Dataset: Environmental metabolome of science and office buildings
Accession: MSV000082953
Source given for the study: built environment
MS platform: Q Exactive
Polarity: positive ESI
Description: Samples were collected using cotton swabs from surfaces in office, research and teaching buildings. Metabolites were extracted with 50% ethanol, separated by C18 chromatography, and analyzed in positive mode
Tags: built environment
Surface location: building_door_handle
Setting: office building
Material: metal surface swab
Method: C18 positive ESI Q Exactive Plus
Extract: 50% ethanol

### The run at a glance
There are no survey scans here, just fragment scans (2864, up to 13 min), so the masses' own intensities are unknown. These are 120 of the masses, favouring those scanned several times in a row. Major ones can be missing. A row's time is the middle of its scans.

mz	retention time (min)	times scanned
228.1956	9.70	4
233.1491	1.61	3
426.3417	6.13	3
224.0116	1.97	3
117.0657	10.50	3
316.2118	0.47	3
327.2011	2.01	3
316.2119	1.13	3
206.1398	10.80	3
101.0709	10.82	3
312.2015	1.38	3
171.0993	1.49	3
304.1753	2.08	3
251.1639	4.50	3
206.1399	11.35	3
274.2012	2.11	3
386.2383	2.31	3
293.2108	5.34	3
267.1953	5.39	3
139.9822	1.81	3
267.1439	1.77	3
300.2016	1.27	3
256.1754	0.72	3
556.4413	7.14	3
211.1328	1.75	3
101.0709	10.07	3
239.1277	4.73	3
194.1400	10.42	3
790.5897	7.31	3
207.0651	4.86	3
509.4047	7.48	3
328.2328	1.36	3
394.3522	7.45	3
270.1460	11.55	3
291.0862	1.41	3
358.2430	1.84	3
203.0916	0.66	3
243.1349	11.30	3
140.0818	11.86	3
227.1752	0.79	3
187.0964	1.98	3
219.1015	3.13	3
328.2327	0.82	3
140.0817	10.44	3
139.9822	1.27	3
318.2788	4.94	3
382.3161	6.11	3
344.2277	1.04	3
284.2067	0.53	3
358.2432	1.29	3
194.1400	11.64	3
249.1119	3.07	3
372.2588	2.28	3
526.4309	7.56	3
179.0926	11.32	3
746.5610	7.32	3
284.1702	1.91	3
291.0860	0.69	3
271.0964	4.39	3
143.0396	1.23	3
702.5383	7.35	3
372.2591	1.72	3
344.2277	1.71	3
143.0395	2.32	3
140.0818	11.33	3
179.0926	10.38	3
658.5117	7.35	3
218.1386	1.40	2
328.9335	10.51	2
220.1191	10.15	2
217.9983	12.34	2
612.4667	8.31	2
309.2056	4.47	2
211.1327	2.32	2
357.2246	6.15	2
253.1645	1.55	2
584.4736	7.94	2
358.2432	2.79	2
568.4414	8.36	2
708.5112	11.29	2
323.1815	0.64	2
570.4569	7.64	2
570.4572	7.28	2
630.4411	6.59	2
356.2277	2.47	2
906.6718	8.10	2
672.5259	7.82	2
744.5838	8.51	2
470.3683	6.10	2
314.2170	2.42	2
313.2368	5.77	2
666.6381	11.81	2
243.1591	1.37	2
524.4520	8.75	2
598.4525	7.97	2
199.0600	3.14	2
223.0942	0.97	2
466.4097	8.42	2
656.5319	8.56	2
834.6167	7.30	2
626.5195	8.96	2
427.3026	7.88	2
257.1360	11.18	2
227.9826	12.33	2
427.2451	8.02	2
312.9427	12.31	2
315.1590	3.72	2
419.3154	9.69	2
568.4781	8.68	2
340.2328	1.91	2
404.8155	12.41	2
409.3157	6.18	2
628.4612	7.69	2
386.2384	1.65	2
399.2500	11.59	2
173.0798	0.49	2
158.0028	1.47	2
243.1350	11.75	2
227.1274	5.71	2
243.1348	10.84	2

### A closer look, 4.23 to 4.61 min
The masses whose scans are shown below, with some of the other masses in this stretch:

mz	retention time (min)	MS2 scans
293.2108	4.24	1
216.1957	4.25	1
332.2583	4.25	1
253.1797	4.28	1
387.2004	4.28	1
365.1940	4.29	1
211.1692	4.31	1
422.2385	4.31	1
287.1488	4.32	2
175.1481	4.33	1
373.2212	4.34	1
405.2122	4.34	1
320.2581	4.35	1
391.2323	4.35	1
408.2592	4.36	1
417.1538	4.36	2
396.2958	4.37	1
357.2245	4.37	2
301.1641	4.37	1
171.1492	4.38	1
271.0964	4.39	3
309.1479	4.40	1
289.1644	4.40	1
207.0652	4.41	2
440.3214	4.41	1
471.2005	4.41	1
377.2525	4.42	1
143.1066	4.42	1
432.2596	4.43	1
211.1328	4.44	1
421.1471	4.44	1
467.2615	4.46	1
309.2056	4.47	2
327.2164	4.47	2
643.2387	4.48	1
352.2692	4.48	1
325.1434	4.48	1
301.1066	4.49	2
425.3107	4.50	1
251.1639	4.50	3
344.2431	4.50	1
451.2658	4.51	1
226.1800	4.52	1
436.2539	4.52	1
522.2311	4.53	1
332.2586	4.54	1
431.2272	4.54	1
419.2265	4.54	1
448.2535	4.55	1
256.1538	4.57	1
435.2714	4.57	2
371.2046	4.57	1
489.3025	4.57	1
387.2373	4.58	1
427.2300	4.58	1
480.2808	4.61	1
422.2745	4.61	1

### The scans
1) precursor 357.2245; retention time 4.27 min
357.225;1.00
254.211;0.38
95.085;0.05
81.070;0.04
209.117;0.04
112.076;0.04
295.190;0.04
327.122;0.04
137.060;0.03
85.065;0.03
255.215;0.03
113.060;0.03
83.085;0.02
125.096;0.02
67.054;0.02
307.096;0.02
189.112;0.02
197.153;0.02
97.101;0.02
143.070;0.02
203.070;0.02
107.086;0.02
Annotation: Small ions: 143.070 C7H11O3+, 137.060 C8H9O2+, 125.096 C8H13O+, 113.060 C6H9O2+, 112.076 C6H10NO+, 97.101 C7H13+, 95.085 C7H11+, 85.065 C5H9O+, 83.085 C6H11+, 81.070 C6H9+, 67.054 C5H7+.

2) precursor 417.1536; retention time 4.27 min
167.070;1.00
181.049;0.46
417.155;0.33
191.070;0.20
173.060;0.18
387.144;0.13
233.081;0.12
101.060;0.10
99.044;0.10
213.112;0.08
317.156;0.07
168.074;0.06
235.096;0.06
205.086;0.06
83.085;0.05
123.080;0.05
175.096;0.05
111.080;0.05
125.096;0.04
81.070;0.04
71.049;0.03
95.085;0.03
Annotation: Best ion formula, uncertain: C22H25O8+. Another ion of the same compound would help confirm this.
Peak formulas, by exact mass: m/z 83.085 C6H11+ | m/z 99.044 C5H7O2+ | m/z 101.060 C5H9O2+ | m/z 111.080 C7H11O+ | m/z 123.080 C8H11O+ | m/z 167.070 C9H11O3+ | m/z 173.060 C11H9O2+ | m/z 175.096 C8H15O4+ | m/z 181.049 C9H9O4+ | m/z 191.070 C11H11O3+ | m/z 205.086 C12H13O3+ | m/z 213.112 C11H17O4+ | m/z 233.081 C13H13O4+ | m/z 235.096 C13H15O4+ | m/z 387.144 C21H23O7+ (CH2O lost) | m/z 417.155 C22H25O8+ precursor

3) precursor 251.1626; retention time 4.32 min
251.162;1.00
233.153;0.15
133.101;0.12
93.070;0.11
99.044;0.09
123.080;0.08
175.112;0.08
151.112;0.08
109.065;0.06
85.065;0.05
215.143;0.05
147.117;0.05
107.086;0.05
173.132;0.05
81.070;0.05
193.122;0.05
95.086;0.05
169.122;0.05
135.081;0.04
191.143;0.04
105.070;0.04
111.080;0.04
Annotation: Losses from the precursor: H2O to 233.153. Small ions: 173.132 C13H17+, 169.122 C10H17O2+, 151.112 C10H15O+, 147.117 C11H15+, 135.081 C9H11O+, 133.101 C10H13+, 123.080 C8H11O+, 111.080 C7H11O+, 109.065 C7H9O+, 107.086 C8H11+, 105.070 C8H9+, 99.044 C5H7O2+, 95.086 C7H11+, 93.070 C7H9+, 85.065 C5H9O+, 81.070 C6H9+.

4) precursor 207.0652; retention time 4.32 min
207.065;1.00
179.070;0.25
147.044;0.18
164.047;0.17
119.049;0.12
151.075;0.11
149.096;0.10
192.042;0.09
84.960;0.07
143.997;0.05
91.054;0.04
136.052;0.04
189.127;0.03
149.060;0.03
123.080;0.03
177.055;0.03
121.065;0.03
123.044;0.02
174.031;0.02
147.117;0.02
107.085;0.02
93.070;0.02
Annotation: The ion is C11H11O4+.
Peak formulas, by exact mass: m/z 91.054 C7H7+ | m/z 93.070 C7H9+ | m/z 107.085 C8H11+ (C3O4 lost) | m/z 119.049 C8H7O+ (C3H4O3 lost) | m/z 121.065 C8H9O+ (C3H2O3 lost) | m/z 123.044 C7H7O2+ (C4H4O2 lost) | m/z 123.080 C8H11O+ (C3O3 lost) | m/z 136.052 C8H8O2+• | m/z 147.044 C9H7O2+ (C2H4O2 lost) | m/z 149.060 C9H9O2+ (C2H2O2 lost) | m/z 151.075 C9H11O2+ (C2O2 lost) | m/z 164.047 C9H8O3+• | m/z 177.055 C10H9O3+ (CH2O lost) | m/z 179.070 C10H11O3+ (CO lost) | m/z 192.042 C10H8O4+• | m/z 207.065 C11H11O4+ precursor

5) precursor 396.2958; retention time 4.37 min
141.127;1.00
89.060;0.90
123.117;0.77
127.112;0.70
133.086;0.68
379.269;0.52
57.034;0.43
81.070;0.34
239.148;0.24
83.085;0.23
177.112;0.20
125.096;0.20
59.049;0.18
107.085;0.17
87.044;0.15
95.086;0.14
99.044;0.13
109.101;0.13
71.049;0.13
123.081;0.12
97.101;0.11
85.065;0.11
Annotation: Best ion formula, uncertain: C19H42NO7+. Another ion of the same compound would help confirm this.
Peak formulas, by exact mass: m/z 57.034 C3H5O+ | m/z 59.049 C3H7O+ | m/z 71.049 C4H7O+ | m/z 81.070 C6H9+ | m/z 83.085 C6H11+ | m/z 85.065 C5H9O+ | m/z 87.044 C4H7O2+ | m/z 89.060 C4H9O2+ | m/z 95.086 C7H11+ | m/z 97.101 C7H13+ | m/z 99.044 C5H7O2+ | m/z 107.085 C8H11+ | m/z 109.101 C8H13+ | m/z 123.081 C8H11O+ | m/z 123.117 C9H15+ | m/z 125.096 C8H13O+ | m/z 127.112 C8H15O+ | m/z 133.086 C6H13O3+ | m/z 141.127 C9H17O+ | m/z 177.112 C8H17O4+ | m/z 239.148 C10H23O6+ | m/z 379.269 C19H39O7+ (NH3 lost)

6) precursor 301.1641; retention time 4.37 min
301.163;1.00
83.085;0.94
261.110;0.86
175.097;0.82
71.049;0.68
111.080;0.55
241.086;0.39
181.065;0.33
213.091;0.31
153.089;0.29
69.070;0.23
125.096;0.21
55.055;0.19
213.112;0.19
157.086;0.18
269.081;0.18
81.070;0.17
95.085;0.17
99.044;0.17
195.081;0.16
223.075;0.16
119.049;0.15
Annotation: C15H25O6+; most likely C15H24O6 as [M+H]+. No structure assigned. A better scan would help confirm this.
Peak formulas, by exact mass: m/z 55.055 C4H7+ | m/z 69.070 C5H9+ | m/z 71.049 C4H7O+ | m/z 81.070 C6H9+ | m/z 83.085 C6H11+ | m/z 95.085 C7H11+ | m/z 99.044 C5H7O2+ | m/z 111.080 C7H11O+ | m/z 119.049 C8H7O+ | m/z 125.096 C8H13O+ | m/z 157.086 C8H13O3+ | m/z 175.097 C8H15O4+ | m/z 213.091 C14H13O2+ | m/z 213.112 C11H17O4+ (C4H8O2 lost) | m/z 301.163 C15H25O6+ precursor

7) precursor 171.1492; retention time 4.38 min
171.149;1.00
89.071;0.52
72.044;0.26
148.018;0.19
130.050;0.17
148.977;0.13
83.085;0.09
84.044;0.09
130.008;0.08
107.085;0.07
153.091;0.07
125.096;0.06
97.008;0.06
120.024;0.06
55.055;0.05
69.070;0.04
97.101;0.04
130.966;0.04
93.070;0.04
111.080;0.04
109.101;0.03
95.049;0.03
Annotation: C9H19N2O+; most likely C9H18N2O as [M+H]+. No structure assigned.
Peak formulas, by exact mass: m/z 55.055 C4H7+ | m/z 69.070 C5H9+ | m/z 72.044 C3H6NO+ (C6H13N lost) | m/z 83.085 C6H11+ (C3H8N2O lost) | m/z 84.044 C4H6NO+ (C5H13N lost) | m/z 89.071 C3H9N2O+ (C6H10 lost) | m/z 93.070 C7H9+ | m/z 97.101 C7H13+ (C2H6N2O lost) | m/z 107.085 C8H11+ | m/z 109.101 C8H13+ (CH6N2O lost) | m/z 111.080 C7H11O+ (C2H8N2 lost) | m/z 125.096 C8H13O+ (CH6N2 lost) | m/z 171.149 C9H19N2O+ precursor
Chance of each structure for C9H18N2O [M+H]+: 0.14 3-Cyclohexyl-1,1-dimethylurea, CN(C)C(=O)NC1CCCCC1 | 0.86 something else

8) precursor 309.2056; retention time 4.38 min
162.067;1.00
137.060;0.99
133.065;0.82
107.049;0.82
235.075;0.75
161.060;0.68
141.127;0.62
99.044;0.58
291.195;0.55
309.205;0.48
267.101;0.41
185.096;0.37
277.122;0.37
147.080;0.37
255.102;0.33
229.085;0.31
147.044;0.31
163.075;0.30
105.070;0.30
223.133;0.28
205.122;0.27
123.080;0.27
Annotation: Best ion formula, uncertain: C18H29O4+.
Peak formulas, by exact mass: m/z 99.044 C5H7O2+ | m/z 105.070 C8H9+ | m/z 107.049 C7H7O+ | m/z 123.080 C8H11O+ | m/z 133.065 C9H9O+ | m/z 137.060 C8H9O2+ | m/z 141.127 C9H17O+ | m/z 147.044 C9H7O2+ | m/z 147.080 C10H11O+ | m/z 161.060 C10H9O2+ | m/z 162.067 C10H10O2+• | m/z 163.075 C10H11O2+ | m/z 205.122 C13H17O2+ | m/z 223.133 C13H19O3+ (C5H10O lost) | m/z 291.195 C18H27O3+ (H2O lost) | m/z 309.205 C18H29O4+ precursor

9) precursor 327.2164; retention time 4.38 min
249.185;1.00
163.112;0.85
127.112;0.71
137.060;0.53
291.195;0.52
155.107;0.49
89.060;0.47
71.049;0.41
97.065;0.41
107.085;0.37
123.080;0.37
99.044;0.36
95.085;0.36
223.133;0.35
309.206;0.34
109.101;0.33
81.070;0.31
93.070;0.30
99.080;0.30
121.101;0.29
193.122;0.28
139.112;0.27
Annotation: The ion is C18H31O5+.
Peak formulas, by exact mass: m/z 71.049 C4H7O+ | m/z 81.070 C6H9+ | m/z 93.070 C7H9+ | m/z 95.085 C7H11+ | m/z 97.065 C6H9O+ | m/z 99.044 C5H7O2+ | m/z 99.080 C6H11O+ | m/z 107.085 C8H11+ | m/z 109.101 C8H13+ | m/z 121.101 C9H13+ | m/z 123.080 C8H11O+ | m/z 127.112 C8H15O+ | m/z 137.060 C8H9O2+ | m/z 139.112 C9H15O+ | m/z 155.107 C9H15O2+ | m/z 163.112 C11H15O+ | m/z 193.122 C12H17O2+ | m/z 223.133 C13H19O3+ | m/z 249.185 C16H25O2+ (C2H6O3 lost) | m/z 291.195 C18H27O3+ (2 H2O lost) | m/z 309.206 C18H29O4+ (H2O lost)

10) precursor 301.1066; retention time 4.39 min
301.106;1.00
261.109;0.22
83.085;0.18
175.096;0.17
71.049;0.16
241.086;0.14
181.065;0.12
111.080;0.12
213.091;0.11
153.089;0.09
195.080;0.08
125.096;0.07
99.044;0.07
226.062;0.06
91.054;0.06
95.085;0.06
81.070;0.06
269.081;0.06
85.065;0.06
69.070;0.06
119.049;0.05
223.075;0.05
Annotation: Best ion formula, uncertain: C17H17O5+.
Peak formulas, by exact mass: m/z 69.070 C5H9+ | m/z 71.049 C4H7O+ | m/z 81.070 C6H9+ | m/z 83.085 C6H11+ | m/z 85.065 C5H9O+ | m/z 91.054 C7H7+ | m/z 95.085 C7H11+ | m/z 99.044 C5H7O2+ | m/z 111.080 C7H11O+ | m/z 119.049 C8H7O+ | m/z 181.065 C13H9O+ | m/z 195.080 C14H11O+ | m/z 213.091 C14H13O2+ (C3H4O3 lost) | m/z 223.075 C15H11O2+ (C2H6O3 lost) | m/z 226.062 C14H10O3+• | m/z 241.086 C15H13O3+ (C2H4O2 lost) | m/z 269.081 C16H13O4+ (CH4O lost) | m/z 301.106 C17H17O5+ precursor

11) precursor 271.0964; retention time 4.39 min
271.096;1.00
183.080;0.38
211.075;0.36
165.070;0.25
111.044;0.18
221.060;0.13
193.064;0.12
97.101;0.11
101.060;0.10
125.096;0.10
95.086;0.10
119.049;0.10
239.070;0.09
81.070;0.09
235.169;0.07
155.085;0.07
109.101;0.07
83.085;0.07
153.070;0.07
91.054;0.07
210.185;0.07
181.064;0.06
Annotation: C16H15O4+; most likely C16H14O4 as [M+H]+. No structure assigned.
Peak formulas, by exact mass: m/z 81.070 C6H9+ | m/z 91.054 C7H7+ | m/z 101.060 C5H9O2+ | m/z 111.044 C6H7O2+ | m/z 119.049 C8H7O+ | m/z 153.070 C12H9+ | m/z 155.085 C12H11+ | m/z 165.070 C13H9+ | m/z 181.064 C13H9O+ (C3H6O3 lost) | m/z 183.080 C13H11O+ (C3H4O3 lost) | m/z 193.064 C14H9O+ (C2H6O3 lost) | m/z 211.075 C14H11O2+ (C2H4O2 lost) | m/z 221.060 C15H9O2+ | m/z 239.070 C15H11O3+ (CH4O lost) | m/z 271.096 C16H15O4+ precursor
Chance of each structure for C16H14O4 [M+H]+: 0.11 COc1cc(C=Cc2ccc(O)c(C=O)c2)ccc1O | 0.05 COc1cc(C=Cc2ccc(O)cc2)cc(C=O)c1O (in silico) | 0.84 something else

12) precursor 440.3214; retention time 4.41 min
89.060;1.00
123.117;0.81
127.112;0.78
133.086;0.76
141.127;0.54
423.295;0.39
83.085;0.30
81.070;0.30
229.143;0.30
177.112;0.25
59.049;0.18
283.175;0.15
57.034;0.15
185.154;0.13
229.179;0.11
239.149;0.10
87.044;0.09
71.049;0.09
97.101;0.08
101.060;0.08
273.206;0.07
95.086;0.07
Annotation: Best ion formula, uncertain: C21H46NO8+.
Peak formulas, by exact mass: m/z 57.034 C3H5O+ | m/z 59.049 C3H7O+ | m/z 71.049 C4H7O+ | m/z 81.070 C6H9+ | m/z 83.085 C6H11+ | m/z 87.044 C4H7O2+ | m/z 89.060 C4H9O2+ | m/z 95.086 C7H11+ | m/z 97.101 C7H13+ | m/z 101.060 C5H9O2+ | m/z 123.117 C9H15+ | m/z 127.112 C8H15O+ | m/z 133.086 C6H13O3+ | m/z 141.127 C9H17O+ | m/z 177.112 C8H17O4+ | m/z 185.154 C11H21O2+ | m/z 229.143 C12H21O4+ | m/z 239.149 C10H23O6+ | m/z 283.175 C12H27O7+ | m/z 423.295 C21H43O8+ (NH3 lost)

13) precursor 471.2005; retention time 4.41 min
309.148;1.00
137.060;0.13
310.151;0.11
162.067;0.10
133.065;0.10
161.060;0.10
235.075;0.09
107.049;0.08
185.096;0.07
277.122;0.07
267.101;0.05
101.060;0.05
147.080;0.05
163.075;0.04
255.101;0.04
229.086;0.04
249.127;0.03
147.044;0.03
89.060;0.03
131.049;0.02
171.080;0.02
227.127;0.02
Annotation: Best ion formula, uncertain: C26H31O8+.
Peak formulas, by exact mass: m/z 101.060 C5H9O2+ | m/z 107.049 C7H7O+ | m/z 133.065 C9H9O+ | m/z 137.060 C8H9O2+ | m/z 147.080 C10H11O+ | m/z 161.060 C10H9O2+ | m/z 162.067 C10H10O2+• | m/z 163.075 C10H11O2+ | m/z 185.096 C13H13O+ | m/z 235.075 C16H11O2+ | m/z 255.101 C16H15O3+ | m/z 267.101 C17H15O3+ | m/z 277.122 C19H17O2+ | m/z 309.148 C20H21O3+

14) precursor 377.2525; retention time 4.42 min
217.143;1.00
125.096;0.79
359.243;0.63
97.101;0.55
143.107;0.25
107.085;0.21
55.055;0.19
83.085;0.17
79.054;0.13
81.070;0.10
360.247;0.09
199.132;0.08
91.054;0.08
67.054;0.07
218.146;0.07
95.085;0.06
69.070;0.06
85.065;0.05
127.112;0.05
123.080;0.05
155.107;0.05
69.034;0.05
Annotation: Best ion formula, uncertain: C19H37O7+.
Peak formulas, by exact mass: m/z 55.055 C4H7+ | m/z 67.054 C5H7+ | m/z 69.034 C4H5O+ | m/z 69.070 C5H9+ | m/z 79.054 C6H7+ | m/z 81.070 C6H9+ | m/z 83.085 C6H11+ | m/z 85.065 C5H9O+ | m/z 91.054 C7H7+ | m/z 95.085 C7H11+ | m/z 97.101 C7H13+ | m/z 107.085 C8H11+ | m/z 123.080 C8H11O+ | m/z 125.096 C8H13O+ | m/z 127.112 C8H15O+ | m/z 143.107 C8H15O2+ | m/z 155.107 C9H15O2+ | m/z 199.132 C11H19O3+ | m/z 217.143 C11H21O4+ | m/z 359.243 C19H35O6+ (H2O lost)

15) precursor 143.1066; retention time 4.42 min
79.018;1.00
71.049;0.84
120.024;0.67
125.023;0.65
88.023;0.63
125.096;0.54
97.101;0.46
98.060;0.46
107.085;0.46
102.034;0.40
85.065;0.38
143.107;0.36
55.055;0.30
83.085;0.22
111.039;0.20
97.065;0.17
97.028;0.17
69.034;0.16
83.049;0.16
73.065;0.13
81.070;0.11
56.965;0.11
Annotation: C8H15O2+; most likely C8H14O2 as [M+H]+. No structure assigned.

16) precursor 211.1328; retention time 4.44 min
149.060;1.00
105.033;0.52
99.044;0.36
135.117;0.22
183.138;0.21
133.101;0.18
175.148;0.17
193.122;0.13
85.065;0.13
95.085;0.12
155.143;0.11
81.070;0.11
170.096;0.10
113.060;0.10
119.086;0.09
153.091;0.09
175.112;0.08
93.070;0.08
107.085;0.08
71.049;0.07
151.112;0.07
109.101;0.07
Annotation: The ion is C12H19O3+.
Peak formulas, by exact mass: m/z 71.049 C4H7O+ | m/z 81.070 C6H9+ | m/z 85.065 C5H9O+ | m/z 93.070 C7H9+ | m/z 95.085 C7H11+ | m/z 99.044 C5H7O2+ | m/z 105.033 C7H5O+ | m/z 107.085 C8H11+ | m/z 109.101 C8H13+ | m/z 113.060 C6H9O2+ (C6H10O lost) | m/z 119.086 C9H11+ (C3H8O3 lost) | m/z 133.101 C10H13+ (C2H6O3 lost) | m/z 135.117 C10H15+ (C2H4O3 lost) | m/z 149.060 C9H9O2+ | m/z 151.112 C10H15O+ (C2H4O2 lost) | m/z 153.091 C9H13O2+ (C3H6O lost) | m/z 155.143 C10H19O+ (C2O2 lost) | m/z 175.112 C12H15O+ (2 H2O lost) | m/z 183.138 C11H19O2+ (CO lost) | m/z 193.122 C12H17O2+ (H2O lost)

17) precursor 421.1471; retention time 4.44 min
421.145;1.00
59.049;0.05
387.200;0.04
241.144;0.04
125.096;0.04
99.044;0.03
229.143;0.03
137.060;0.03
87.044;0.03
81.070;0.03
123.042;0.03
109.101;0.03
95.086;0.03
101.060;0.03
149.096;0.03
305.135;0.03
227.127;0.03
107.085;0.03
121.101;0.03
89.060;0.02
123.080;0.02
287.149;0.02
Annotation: Best ion formula, uncertain: C19H26NaO9+. A better scan would help confirm this.
Peak formulas, by exact mass: m/z 59.049 C3H7O+ | m/z 81.070 C6H9+ | m/z 87.044 C4H7O2+ | m/z 89.060 C4H9O2+ | m/z 95.086 C7H11+ | m/z 99.044 C5H7O2+ | m/z 101.060 C5H9O2+ | m/z 107.085 C8H11+ | m/z 109.101 C8H13+ | m/z 121.101 C9H13+ | m/z 123.042 C5H8NaO2+ | m/z 123.080 C8H11O+ | m/z 125.096 C8H13O+ | m/z 137.060 C8H9O2+ | m/z 149.096 C10H13O+ | m/z 227.127 C12H19O4+ | m/z 229.143 C12H21O4+ | m/z 241.144 C13H21O4+ | m/z 287.149 C14H23O6+ | m/z 305.135 C15H22NaO5+ | m/z 421.145 C19H26NaO9+ precursor

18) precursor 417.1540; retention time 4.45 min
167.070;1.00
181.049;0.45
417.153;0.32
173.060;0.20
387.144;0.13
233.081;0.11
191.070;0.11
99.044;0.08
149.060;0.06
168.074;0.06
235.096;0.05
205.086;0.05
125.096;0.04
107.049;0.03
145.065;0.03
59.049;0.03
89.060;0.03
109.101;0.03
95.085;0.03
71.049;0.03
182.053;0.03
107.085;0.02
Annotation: The ion is C22H25O8+. Class: Furanoid lignans.
Peak formulas, by exact mass: m/z 99.044 C5H7O2+ | m/z 125.096 C8H13O+ | m/z 149.060 C9H9O2+ | m/z 167.070 C9H11O3+ | m/z 173.060 C11H9O2+ | m/z 181.049 C9H9O4+ | m/z 191.070 C11H11O3+ | m/z 205.086 C12H13O3+ | m/z 233.081 C13H13O4+ | m/z 235.096 C13H15O4+ | m/z 387.144 C21H23O7+ (CH2O lost) | m/z 417.153 C22H25O8+ precursor

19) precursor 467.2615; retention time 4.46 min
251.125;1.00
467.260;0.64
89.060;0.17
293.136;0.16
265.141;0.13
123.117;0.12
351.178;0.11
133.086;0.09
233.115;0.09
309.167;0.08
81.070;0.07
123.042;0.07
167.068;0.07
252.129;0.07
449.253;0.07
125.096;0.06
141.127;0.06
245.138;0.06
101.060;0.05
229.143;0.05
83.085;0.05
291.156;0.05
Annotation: C23H40NaO8+; most likely C23H40O8 as [M+Na]+. No structure assigned. A better scan would help confirm this.
Peak formulas, by exact mass: m/z 81.070 C6H9+ | m/z 83.085 C6H11+ | m/z 89.060 C4H9O2+ | m/z 101.060 C5H9O2+ | m/z 123.042 C5H8NaO2+ | m/z 123.117 C9H15+ | m/z 125.096 C8H13O+ | m/z 133.086 C6H13O3+ | m/z 141.127 C9H17O+ | m/z 167.068 C7H12NaO3+ | m/z 229.143 C12H21O4+ | m/z 233.115 C12H18NaO3+ | m/z 245.138 C12H21O5+ | m/z 251.125 C12H20NaO4+ | m/z 265.141 C13H22NaO4+ | m/z 291.156 C15H24NaO4+ | m/z 293.136 C14H22NaO5+ | m/z 309.167 C15H26NaO5+ | m/z 351.178 C17H28NaO6+ | m/z 467.260 C23H40NaO8+ precursor

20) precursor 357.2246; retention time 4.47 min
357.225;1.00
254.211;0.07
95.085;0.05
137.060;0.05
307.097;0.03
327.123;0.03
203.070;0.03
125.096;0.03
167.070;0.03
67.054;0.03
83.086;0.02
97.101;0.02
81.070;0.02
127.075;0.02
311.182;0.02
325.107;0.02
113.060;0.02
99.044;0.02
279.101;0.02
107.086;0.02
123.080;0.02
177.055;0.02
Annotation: Best ion formula, uncertain: C17H34NaO6+. Another ion of the same compound would help confirm this.
Peak formulas, by exact mass: m/z 67.054 C5H7+ | m/z 81.070 C6H9+ | m/z 83.086 C6H11+ | m/z 95.085 C7H11+ | m/z 97.101 C7H13+ | m/z 99.044 C5H7O2+ | m/z 107.086 C8H11+ | m/z 113.060 C6H9O2+ | m/z 123.080 C8H11O+ | m/z 125.096 C8H13O+ | m/z 127.075 C7H11O2+ | m/z 137.060 C8H9O2+ | m/z 167.070 C9H11O3+ | m/z 311.182 C15H28NaO5+ (C2H6O lost) | m/z 357.225 C17H34NaO6+ precursor

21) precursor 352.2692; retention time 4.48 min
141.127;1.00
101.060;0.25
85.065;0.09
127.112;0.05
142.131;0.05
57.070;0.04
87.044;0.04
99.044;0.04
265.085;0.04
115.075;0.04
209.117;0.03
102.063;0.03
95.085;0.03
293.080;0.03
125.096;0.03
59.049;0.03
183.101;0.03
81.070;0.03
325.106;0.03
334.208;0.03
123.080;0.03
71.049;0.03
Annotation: Best ion formula, uncertain: C17H38NO6+.
Peak formulas, by exact mass: m/z 57.070 C4H9+ | m/z 85.065 C5H9O+ | m/z 87.044 C4H7O2+ | m/z 99.044 C5H7O2+ | m/z 101.060 C5H9O2+ | m/z 127.112 C8H15O+ | m/z 141.127 C9H17O+

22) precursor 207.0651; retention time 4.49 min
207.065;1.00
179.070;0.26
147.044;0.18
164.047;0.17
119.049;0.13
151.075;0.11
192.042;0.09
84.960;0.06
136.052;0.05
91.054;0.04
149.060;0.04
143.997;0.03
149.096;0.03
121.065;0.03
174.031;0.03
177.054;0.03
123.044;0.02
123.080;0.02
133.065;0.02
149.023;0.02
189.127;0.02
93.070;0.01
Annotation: The ion is C11H11O4+.
Peak formulas, by exact mass: m/z 91.054 C7H7+ | m/z 93.070 C7H9+ | m/z 119.049 C8H7O+ (C3H4O3 lost) | m/z 121.065 C8H9O+ (C3H2O3 lost) | m/z 123.044 C7H7O2+ (C4H4O2 lost) | m/z 123.080 C8H11O+ (C3O3 lost) | m/z 133.065 C9H9O+ (C2H2O3 lost) | m/z 136.052 C8H8O2+• | m/z 147.044 C9H7O2+ (C2H4O2 lost) | m/z 149.023 C8H5O3+ (C3H6O lost) | m/z 149.060 C9H9O2+ (C2H2O2 lost) | m/z 151.075 C9H11O2+ (C2O2 lost) | m/z 164.047 C9H8O3+• | m/z 174.031 C10H6O3+• | m/z 177.054 C10H9O3+ (CH2O lost) | m/z 179.070 C10H11O3+ (CO lost) | m/z 192.042 C10H8O4+• | m/z 207.065 C11H11O4+ precursor

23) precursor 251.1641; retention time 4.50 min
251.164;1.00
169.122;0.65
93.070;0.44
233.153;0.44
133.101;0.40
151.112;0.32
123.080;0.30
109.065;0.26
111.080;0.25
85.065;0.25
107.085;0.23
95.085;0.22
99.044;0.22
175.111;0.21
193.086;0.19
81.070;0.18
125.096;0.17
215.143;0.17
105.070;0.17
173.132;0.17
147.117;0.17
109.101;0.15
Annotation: The ion is C15H23O3+.
Peak formulas, by exact mass: m/z 81.070 C6H9+ | m/z 85.065 C5H9O+ | m/z 93.070 C7H9+ | m/z 95.085 C7H11+ | m/z 99.044 C5H7O2+ | m/z 105.070 C8H9+ | m/z 107.085 C8H11+ | m/z 109.065 C7H9O+ | m/z 109.101 C8H13+ | m/z 111.080 C7H11O+ | m/z 123.080 C8H11O+ | m/z 125.096 C8H13O+ | m/z 133.101 C10H13+ | m/z 147.117 C11H15+ | m/z 151.112 C10H15O+ | m/z 169.122 C10H17O2+ (C5H6O lost) | m/z 173.132 C13H17+ (C2H6O3 lost) | m/z 175.111 C12H15O+ (C3H8O2 lost) | m/z 193.086 C11H13O3+ (C4H10 lost) | m/z 215.143 C15H19O+ (2 H2O lost) | m/z 233.153 C15H21O2+ (H2O lost) | m/z 251.164 C15H23O3+ precursor

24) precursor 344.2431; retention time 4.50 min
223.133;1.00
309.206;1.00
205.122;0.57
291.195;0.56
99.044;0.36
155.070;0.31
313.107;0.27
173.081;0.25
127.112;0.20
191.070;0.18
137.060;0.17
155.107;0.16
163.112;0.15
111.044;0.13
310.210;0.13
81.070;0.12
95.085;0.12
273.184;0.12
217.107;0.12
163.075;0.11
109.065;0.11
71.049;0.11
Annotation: C18H34NO5+; most likely C18H30O5 as [M+NH4]+. No structure assigned.
Peak formulas, by exact mass: m/z 71.049 C4H7O+ | m/z 81.070 C6H9+ | m/z 95.085 C7H11+ | m/z 99.044 C5H7O2+ | m/z 109.065 C7H9O+ | m/z 111.044 C6H7O2+ | m/z 127.112 C8H15O+ | m/z 137.060 C8H9O2+ | m/z 155.070 C8H11O3+ | m/z 155.107 C9H15O2+ | m/z 163.075 C10H11O2+ | m/z 163.112 C11H15O+ | m/z 173.081 C8H13O4+ | m/z 217.107 C10H17O5+ | m/z 273.184 C18H25O2+ | m/z 291.195 C18H27O3+ (2 H2O + NH3 lost) | m/z 309.206 C18H29O4+ (H2O + NH3 lost)

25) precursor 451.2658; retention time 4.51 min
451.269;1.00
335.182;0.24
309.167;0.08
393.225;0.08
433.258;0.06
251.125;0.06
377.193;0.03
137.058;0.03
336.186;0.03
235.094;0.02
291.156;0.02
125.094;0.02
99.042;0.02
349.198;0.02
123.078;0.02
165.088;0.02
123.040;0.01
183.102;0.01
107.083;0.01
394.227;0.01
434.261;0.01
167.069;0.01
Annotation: Best ion formula, uncertain: C23H40NaO7+. A better scan would help confirm this.
Peak formulas, by exact mass: m/z 99.042 C3H8NaO2+ | m/z 123.078 C6H12NaO+ | m/z 125.094 C6H14NaO+ | m/z 137.058 C6H10NaO2+ | m/z 165.088 C8H14NaO2+ | m/z 167.069 C7H12NaO3+ | m/z 183.102 C10H15O3+ | m/z 235.094 C11H16NaO4+ | m/z 251.125 C12H20NaO4+ | m/z 291.156 C15H24NaO4+ | m/z 309.167 C15H26NaO5+ | m/z 335.182 C17H28NaO5+ | m/z 349.198 C18H30NaO5+ | m/z 377.193 C19H30NaO6+ (C4H10O lost) | m/z 393.225 C20H34NaO6+ (C3H6O lost) | m/z 451.269 C23H40NaO7+ precursor

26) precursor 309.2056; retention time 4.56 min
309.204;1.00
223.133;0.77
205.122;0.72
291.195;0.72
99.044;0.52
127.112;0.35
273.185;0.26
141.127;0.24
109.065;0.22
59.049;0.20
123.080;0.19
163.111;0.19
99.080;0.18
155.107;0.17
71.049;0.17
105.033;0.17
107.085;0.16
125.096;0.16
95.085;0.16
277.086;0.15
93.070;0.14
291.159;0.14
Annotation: Elutes with scan 24, and the two masses fit one molecule, C18H30O5, as [M+NH4]+ there and [M+H-H2O]+ here. The ion is then C18H29O4+.
Peak formulas, by exact mass: m/z 59.049 C3H7O+ | m/z 71.049 C4H7O+ | m/z 93.070 C7H9+ | m/z 95.085 C7H11+ | m/z 99.044 C5H7O2+ | m/z 99.080 C6H11O+ | m/z 105.033 C7H5O+ | m/z 107.085 C8H11+ | m/z 109.065 C7H9O+ | m/z 123.080 C8H11O+ | m/z 125.096 C8H13O+ | m/z 127.112 C8H15O+ | m/z 141.127 C9H17O+ | m/z 155.107 C9H15O2+ | m/z 163.111 C11H15O+ | m/z 205.122 C13H17O2+ | m/z 223.133 C13H19O3+ (C5H10O lost) | m/z 273.185 C18H25O2+ (2 H2O lost) | m/z 291.195 C18H27O3+ (H2O lost) | m/z 309.204 C18H29O4+ precursor

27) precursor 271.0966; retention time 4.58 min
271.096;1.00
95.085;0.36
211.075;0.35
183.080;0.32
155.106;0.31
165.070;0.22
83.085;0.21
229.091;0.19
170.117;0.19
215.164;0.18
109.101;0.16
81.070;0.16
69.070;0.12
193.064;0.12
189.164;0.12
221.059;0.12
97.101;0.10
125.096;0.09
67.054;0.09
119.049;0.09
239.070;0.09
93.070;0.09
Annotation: C16H15O4+; most likely C16H14O4 as [M+H]+. No structure assigned.

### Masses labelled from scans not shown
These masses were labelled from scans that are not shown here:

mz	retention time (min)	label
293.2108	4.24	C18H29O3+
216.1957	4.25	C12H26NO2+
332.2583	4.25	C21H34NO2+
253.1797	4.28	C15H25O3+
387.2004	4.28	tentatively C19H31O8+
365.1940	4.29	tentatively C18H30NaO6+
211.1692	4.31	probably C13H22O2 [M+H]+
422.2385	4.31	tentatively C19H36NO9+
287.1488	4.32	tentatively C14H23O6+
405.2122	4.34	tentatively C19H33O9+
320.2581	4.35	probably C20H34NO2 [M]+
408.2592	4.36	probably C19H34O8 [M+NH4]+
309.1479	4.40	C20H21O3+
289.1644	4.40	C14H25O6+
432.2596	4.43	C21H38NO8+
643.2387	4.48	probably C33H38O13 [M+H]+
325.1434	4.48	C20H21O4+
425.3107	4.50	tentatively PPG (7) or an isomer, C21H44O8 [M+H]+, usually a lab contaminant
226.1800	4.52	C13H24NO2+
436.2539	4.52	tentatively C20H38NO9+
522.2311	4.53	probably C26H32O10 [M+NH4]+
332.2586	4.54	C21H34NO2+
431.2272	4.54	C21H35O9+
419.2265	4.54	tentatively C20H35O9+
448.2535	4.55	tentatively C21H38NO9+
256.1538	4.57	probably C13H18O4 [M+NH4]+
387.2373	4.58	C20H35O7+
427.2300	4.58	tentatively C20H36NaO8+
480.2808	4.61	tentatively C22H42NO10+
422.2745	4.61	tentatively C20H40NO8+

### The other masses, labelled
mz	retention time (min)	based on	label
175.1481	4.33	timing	probably [M+H-2H2O]+ of the molecule that gives 211.1692 (C13H22O2)
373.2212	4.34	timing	probably [M+H-H2O]+ of the molecule that gives 408.2592 (C19H34O8)
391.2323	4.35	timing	probably [M+H]+ of the molecule that gives 408.2592 (C19H34O8)
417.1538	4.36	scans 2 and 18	tentatively C22H25O8+
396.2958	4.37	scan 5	tentatively C19H42NO7+
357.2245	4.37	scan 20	tentatively C17H34NaO6+
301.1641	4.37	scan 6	probably C15H24O6 [M+H]+
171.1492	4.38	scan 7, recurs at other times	probably C9H18N2O [M+H]+ (perhaps background, or a peak's tail)
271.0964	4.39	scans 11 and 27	probably C16H14O4 [M+H]+
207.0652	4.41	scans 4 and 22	C11H11O4+
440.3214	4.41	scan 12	tentatively C21H46NO8+
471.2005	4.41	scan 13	tentatively C26H31O8+
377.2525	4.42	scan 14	tentatively C19H37O7+
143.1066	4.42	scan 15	probably C8H14O2 [M+H]+
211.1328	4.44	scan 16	C12H19O3+
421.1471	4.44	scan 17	tentatively C19H26NaO9+
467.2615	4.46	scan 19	probably C23H40O8 [M+Na]+
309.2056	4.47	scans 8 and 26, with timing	probably [M+H-H2O]+ of the molecule that gives 344.2431 (C18H30O5)
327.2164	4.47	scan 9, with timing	probably [M+H]+ of the molecule that gives 344.2431 (C18H30O5)
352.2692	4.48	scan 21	tentatively C17H38NO6+
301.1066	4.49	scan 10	tentatively C17H17O5+
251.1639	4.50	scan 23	C15H23O3+
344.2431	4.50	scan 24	probably C18H30O5 [M+NH4]+
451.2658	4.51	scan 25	tentatively C23H40NaO7+
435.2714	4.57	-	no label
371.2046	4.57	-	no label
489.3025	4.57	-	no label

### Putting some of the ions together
- At 4.31 min, 2 masses probably come from one molecule, C13H22O2: 211.1692 [M+H]+ and 175.1481 [M+H-2H2O]+.
- At 4.36 min, 3 masses probably come from one molecule, C19H34O8: 408.2592 [M+NH4]+, 391.2323 [M+H]+ and 373.2212 [M+H-H2O]+.
- At 4.50 min, 3 masses probably come from one molecule, C18H30O5: 344.2431 [M+NH4]+, 327.2164 [M+H]+ and 309.2056 [M+H-H2O]+.